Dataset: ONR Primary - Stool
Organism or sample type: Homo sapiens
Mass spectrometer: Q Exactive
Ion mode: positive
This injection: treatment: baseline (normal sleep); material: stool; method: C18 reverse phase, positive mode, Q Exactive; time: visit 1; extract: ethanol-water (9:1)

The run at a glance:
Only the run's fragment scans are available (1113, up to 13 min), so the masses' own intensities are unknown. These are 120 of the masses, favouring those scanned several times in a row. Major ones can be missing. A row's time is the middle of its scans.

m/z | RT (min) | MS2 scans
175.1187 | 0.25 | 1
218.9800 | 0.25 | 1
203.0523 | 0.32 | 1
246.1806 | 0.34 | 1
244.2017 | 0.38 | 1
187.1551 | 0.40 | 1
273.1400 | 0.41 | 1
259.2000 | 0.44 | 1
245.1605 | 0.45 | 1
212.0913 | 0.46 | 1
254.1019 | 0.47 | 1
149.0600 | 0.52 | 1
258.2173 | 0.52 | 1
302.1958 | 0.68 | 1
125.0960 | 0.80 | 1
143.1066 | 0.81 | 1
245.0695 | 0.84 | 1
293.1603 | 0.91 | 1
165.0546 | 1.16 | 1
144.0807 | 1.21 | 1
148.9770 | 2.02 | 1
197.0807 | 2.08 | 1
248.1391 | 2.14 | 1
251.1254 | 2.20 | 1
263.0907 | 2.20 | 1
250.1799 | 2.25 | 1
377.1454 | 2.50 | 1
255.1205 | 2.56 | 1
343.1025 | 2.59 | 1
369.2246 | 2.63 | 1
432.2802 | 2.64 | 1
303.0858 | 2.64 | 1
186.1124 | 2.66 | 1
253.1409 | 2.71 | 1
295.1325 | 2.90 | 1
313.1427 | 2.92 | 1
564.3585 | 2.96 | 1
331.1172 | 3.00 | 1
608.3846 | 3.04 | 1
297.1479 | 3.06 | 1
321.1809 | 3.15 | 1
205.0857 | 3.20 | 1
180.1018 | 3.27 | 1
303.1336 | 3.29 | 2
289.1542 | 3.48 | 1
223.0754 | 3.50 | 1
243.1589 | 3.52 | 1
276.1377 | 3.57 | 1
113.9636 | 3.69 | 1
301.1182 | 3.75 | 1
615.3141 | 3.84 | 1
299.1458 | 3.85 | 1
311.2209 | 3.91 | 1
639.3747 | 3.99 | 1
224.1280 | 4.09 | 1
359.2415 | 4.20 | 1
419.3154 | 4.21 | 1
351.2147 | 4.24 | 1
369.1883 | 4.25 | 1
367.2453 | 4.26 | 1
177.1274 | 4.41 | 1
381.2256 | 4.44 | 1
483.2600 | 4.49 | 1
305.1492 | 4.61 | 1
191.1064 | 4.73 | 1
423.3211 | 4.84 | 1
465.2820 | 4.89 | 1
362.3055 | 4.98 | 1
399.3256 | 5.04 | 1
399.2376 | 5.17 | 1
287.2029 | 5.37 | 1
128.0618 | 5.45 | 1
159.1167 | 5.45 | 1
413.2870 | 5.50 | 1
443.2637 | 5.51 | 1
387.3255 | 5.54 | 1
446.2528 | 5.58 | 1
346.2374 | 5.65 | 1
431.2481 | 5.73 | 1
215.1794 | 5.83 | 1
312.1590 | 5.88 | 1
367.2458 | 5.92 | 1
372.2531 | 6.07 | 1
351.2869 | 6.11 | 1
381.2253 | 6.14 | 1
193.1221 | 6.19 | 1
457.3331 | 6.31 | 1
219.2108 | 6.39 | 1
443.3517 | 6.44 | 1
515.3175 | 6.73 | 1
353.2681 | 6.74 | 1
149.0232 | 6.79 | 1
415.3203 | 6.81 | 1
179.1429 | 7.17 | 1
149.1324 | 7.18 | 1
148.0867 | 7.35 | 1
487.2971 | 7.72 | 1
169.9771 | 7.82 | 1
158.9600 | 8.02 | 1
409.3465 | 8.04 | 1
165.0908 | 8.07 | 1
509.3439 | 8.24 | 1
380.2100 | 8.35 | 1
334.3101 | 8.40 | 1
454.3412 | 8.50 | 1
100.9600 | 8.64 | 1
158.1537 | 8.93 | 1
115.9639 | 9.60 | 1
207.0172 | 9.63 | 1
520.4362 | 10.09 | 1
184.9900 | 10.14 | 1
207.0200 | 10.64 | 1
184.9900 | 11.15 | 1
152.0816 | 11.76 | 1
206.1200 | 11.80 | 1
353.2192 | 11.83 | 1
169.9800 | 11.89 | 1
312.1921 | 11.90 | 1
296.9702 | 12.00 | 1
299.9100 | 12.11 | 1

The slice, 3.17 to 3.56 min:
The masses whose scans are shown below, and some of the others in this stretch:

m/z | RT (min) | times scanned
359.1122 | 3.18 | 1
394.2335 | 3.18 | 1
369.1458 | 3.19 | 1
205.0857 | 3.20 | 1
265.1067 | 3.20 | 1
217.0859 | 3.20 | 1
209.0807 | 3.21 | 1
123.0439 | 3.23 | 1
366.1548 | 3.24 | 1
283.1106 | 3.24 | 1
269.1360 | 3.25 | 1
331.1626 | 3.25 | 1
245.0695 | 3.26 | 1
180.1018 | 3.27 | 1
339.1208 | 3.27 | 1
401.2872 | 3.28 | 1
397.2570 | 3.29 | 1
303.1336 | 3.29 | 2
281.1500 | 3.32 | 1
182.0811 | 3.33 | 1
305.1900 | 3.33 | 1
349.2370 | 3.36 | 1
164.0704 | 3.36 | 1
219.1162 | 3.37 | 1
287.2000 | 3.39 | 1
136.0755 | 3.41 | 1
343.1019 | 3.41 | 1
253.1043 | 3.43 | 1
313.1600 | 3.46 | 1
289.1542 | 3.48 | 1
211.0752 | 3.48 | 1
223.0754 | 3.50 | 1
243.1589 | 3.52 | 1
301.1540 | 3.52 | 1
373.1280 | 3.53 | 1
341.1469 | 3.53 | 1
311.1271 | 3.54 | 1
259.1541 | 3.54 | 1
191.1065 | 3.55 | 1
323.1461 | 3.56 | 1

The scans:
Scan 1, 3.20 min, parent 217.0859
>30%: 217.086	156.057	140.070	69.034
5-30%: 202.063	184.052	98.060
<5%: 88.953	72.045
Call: The ion is C13H13O3+. A better scan would help confirm this. (p = 0.98).
Peak formulas, by exact mass:
69.034 C4H5O+
156.057 C11H8O+•
184.052 C12H8O2+•
202.063 C12H10O3+•
217.086 precursor
Structure candidates for C13H12O3 [M+H]+, most likely first:
COc1ccc2ccccc(=O)c2c1OC (in silico): 0.13
not listed: 0.87

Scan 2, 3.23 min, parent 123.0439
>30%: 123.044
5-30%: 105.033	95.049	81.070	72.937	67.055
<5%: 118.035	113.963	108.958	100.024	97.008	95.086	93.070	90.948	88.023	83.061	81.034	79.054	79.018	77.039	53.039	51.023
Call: Ion C7H7O2+, likely [M+H]+ of C7H6O2; structure open. (p = 0.71).
Peak formulas, by exact mass:
51.023 C4H3+ (loss of C3H4O2)
53.039 C4H5+ (loss of C3H2O2)
67.055 C5H7+ (loss of C2O2)
77.039 C6H5+ (loss of CH2O2)
79.018 C5H3O+ (loss of C2H4O)
79.054 C6H7+ (loss of CO2)
81.034 C5H5O+ (loss of C2H2O)
95.049 C6H7O+ (loss of CO)
105.033 C7H5O+ (loss of H2O)
123.044 precursor

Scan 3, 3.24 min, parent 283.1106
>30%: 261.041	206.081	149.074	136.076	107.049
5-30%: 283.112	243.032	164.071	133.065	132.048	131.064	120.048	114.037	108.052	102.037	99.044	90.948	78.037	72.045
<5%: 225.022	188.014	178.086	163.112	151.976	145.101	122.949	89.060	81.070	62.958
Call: Ion C13H19N2O3S+, likely [M+H]+ of C13H18N2O3S; structure open. (p = 0.89). Likely class: Carboxylic acids and derivatives.
Peak formulas, by exact mass:
72.045 C3H6NO+
78.037 C2H8NS+
81.070 C6H9+
99.044 C5H7O2+
102.037 C4H8NS+
107.049 C7H7O+
114.037 C5H8NS+
120.048 C4H10NOS+
131.064 C5H11N2S+
132.048 C5H10NOS+
133.065 C9H9O+
136.076 C8H10NO+
145.101 C11H13+
149.074 C5H13N2OS+
163.112 C11H15O+
164.071 C9H10NO2+
206.081 C11H12NO3+ (loss of C2H7NS)
283.112 precursor
Structure candidates for C13H18N2O3S [M+H]+, most likely first:
O=C(CCNC(=O)Cc1ccc(O)cc1)NCCS (in silico): 0.19
not listed: 0.81

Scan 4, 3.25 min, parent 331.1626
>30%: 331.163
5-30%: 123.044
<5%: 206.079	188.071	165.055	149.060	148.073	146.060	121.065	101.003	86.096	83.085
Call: Ion formula probably C16H24N2NaO4+. (p = 0.76).
Peak formulas, by exact mass:
83.085 C6H11+
86.096 C5H12N+
121.065 C8H9O+
123.044 C7H7O2+
146.060 C9H8NO+
148.073 C7H11NNaO+
149.060 C9H9O2+
165.055 C9H9O3+
188.071 C11H10NO2+
206.079 C9H13NNaO3+
331.163 precursor

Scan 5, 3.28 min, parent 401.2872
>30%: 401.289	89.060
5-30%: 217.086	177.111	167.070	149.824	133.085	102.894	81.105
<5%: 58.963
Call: Fragments with one fitting formula: 89.060 C4H9O2+. Possible markers: 89.060 (polyethylene glycol unit). Candidate ion formulas, none certain: C20H42NaO6+, score 0.09. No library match.

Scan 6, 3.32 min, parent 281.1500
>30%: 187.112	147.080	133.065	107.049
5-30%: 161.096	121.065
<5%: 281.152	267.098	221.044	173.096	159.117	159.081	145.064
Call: Fragments with one fitting formula: 121.065 C8H9O+, 107.049 C7H7O+. Candidate ion formulas, none certain: C14H21N2O4+, score 0.37. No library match.

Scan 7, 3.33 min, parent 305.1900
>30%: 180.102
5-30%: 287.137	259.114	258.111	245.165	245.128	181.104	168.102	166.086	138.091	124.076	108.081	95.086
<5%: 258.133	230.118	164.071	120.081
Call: Fragments with one fitting formula: 95.086 C7H11+. No confident formula. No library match.

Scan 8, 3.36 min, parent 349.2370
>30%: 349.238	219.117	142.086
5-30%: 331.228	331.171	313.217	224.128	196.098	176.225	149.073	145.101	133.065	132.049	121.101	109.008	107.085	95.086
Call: Ion C21H33O4+, likely [M+H]+ of C21H32O4; structure open.

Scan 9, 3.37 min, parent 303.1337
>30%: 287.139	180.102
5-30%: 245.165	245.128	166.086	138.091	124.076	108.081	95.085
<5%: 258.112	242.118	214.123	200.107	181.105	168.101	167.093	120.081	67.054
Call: Ion formula probably C16H19N2O4+. (p = 0.85).
Peak formulas, by exact mass:
95.085 C7H11+
108.081 C7H10N+
124.076 C7H10NO+
138.091 C8H12NO+
166.086 C9H12NO2+
168.101 C9H14NO2+
180.102 C10H14NO2+
245.128 C14H17N2O2+ (loss of C2H2O2)

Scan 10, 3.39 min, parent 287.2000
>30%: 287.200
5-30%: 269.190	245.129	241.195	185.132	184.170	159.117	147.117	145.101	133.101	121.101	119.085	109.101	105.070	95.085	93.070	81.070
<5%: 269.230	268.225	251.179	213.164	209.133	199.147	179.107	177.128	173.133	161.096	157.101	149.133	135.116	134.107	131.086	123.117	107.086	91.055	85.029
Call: The ion is C19H27O2+. (p = 1.00).
Peak formulas, by exact mass:
81.070 C6H9+
85.029 C4H5O2+
91.055 C7H7+
93.070 C7H9+
95.085 C7H11+
105.070 C8H9+
107.086 C8H11+
109.101 C8H13+
119.085 C9H11+
121.101 C9H13+
123.117 C9H15+
131.086 C10H11+
133.101 C10H13+
135.116 C10H15+
145.101 C11H13+
147.117 C11H15+
149.133 C11H17+
157.101 C12H13+
159.117 C12H15+
161.096 C11H13O+
173.133 C13H17+
177.128 C12H17O+
179.107 C11H15O2+
185.132 C14H17+
199.147 C15H19+ (loss of C4H8O2)
209.133 C16H17+
213.164 C16H21+ (loss of C3H6O2)
241.195 C18H25+ (loss of CH2O2)
251.179 C19H23+ (loss of 2 H2O)
269.190 C19H25O+ (loss of H2O)
287.200 precursor

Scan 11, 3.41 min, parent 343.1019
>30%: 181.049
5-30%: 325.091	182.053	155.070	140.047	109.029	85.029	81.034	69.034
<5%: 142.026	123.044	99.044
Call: Tentatively COc1cc(C(=O)OCC2OC(O)C(O)C(O)C2O)cc(OC)c1O or a related isomer (C15H20O10, [M+H-H2O]+). (p = 0.58).
Peak formulas, by exact mass:
69.034 C4H5O+
81.034 C5H5O+
85.029 C4H5O2+
109.029 C6H5O2+
155.070 C8H11O3+
181.049 C9H9O4+
325.091 C15H17O8+ (loss of H2O)

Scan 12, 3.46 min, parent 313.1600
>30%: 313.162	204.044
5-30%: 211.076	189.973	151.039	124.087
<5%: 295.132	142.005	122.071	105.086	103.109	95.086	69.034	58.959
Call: Fragments with one fitting formula: 124.087 C6H10N3+, 95.086 C7H11+. No confident formula. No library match.

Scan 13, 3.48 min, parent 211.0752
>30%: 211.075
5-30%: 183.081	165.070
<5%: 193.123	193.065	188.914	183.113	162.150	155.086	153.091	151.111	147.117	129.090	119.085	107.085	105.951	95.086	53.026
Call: The ion is C14H11O2+.

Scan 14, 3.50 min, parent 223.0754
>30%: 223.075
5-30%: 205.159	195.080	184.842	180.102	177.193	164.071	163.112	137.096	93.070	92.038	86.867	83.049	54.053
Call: Ion formula probably C15H11O2+. A better scan would help confirm this.

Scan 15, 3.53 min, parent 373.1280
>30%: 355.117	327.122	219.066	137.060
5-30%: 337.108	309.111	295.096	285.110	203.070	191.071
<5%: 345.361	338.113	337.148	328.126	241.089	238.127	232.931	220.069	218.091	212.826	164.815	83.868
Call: Ion C20H21O7+, likely [M+H]+ of C20H20O7; structure open. (p = 0.86).
Peak formulas, by exact mass:
137.060 C8H9O2+
191.071 C11H11O3+
203.070 C12H11O3+
219.066 C12H11O4+
295.096 C18H15O4+ (loss of C2H6O3)
327.122 C19H19O5+ (loss of CH2O2)
337.108 C20H17O5+ (loss of 2 H2O)
355.117 C20H19O6+ (loss of H2O)

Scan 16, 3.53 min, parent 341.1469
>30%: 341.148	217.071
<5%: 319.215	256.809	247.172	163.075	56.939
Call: Ion C17H22N2NaO4+, likely [M+Na]+ of C17H22N2O4; structure open. (p = 0.70).
Peak formulas, by exact mass:
163.075 C10H11O2+
217.071 C10H12NNaO3+•
341.148 precursor

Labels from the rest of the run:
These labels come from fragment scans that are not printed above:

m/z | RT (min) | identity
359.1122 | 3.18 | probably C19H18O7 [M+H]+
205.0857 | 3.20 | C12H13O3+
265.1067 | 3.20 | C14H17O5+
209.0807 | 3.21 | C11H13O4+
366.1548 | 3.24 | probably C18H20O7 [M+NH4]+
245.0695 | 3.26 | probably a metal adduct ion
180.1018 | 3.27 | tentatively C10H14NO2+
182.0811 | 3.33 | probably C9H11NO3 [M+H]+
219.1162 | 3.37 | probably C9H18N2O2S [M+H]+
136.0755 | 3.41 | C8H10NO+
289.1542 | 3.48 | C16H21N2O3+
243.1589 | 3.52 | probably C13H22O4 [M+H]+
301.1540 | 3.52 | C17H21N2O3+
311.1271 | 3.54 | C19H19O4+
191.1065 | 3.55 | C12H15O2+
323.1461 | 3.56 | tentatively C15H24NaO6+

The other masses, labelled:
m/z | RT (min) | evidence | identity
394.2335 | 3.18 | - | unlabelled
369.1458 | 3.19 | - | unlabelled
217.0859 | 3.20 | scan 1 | probably C13H13O3+
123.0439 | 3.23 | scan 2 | probably C7H6O2 [M+H]+
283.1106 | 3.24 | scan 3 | probably C13H18N2O3S [M+H]+
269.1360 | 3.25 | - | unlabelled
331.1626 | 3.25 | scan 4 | tentatively C16H24N2NaO4+
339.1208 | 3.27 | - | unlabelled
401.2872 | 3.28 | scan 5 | unlabelled
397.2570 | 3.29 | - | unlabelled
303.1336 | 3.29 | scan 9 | tentatively C16H19N2O4+
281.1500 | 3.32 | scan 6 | unlabelled
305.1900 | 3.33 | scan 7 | unlabelled
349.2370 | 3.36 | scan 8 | probably C21H32O4 [M+H]+
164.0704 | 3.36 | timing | probably [M+H-H2O]+ of the molecule that gives 182.0811 (C9H11NO3)
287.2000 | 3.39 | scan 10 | C19H27O2+
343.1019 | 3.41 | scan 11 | tentatively COc1cc(C(=O)OCC2OC(O)C(O)C(O)C2O)cc(OC)c1O or an isomer, C15H20O10 [M+H-H2O]+
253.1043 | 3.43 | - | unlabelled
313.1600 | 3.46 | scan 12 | unlabelled
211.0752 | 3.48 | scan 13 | probably C14H11O2+
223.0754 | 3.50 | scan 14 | tentatively C15H11O2+
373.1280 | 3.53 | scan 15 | probably C20H20O7 [M+H]+
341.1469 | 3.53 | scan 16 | probably C17H22N2O4 [M+Na]+
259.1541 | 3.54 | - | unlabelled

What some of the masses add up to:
- At 3.33 min, 2 masses probably come from one molecule, C9H11NO3: 182.0811 [M+H]+ and 164.0704 [M+H-H2O]+.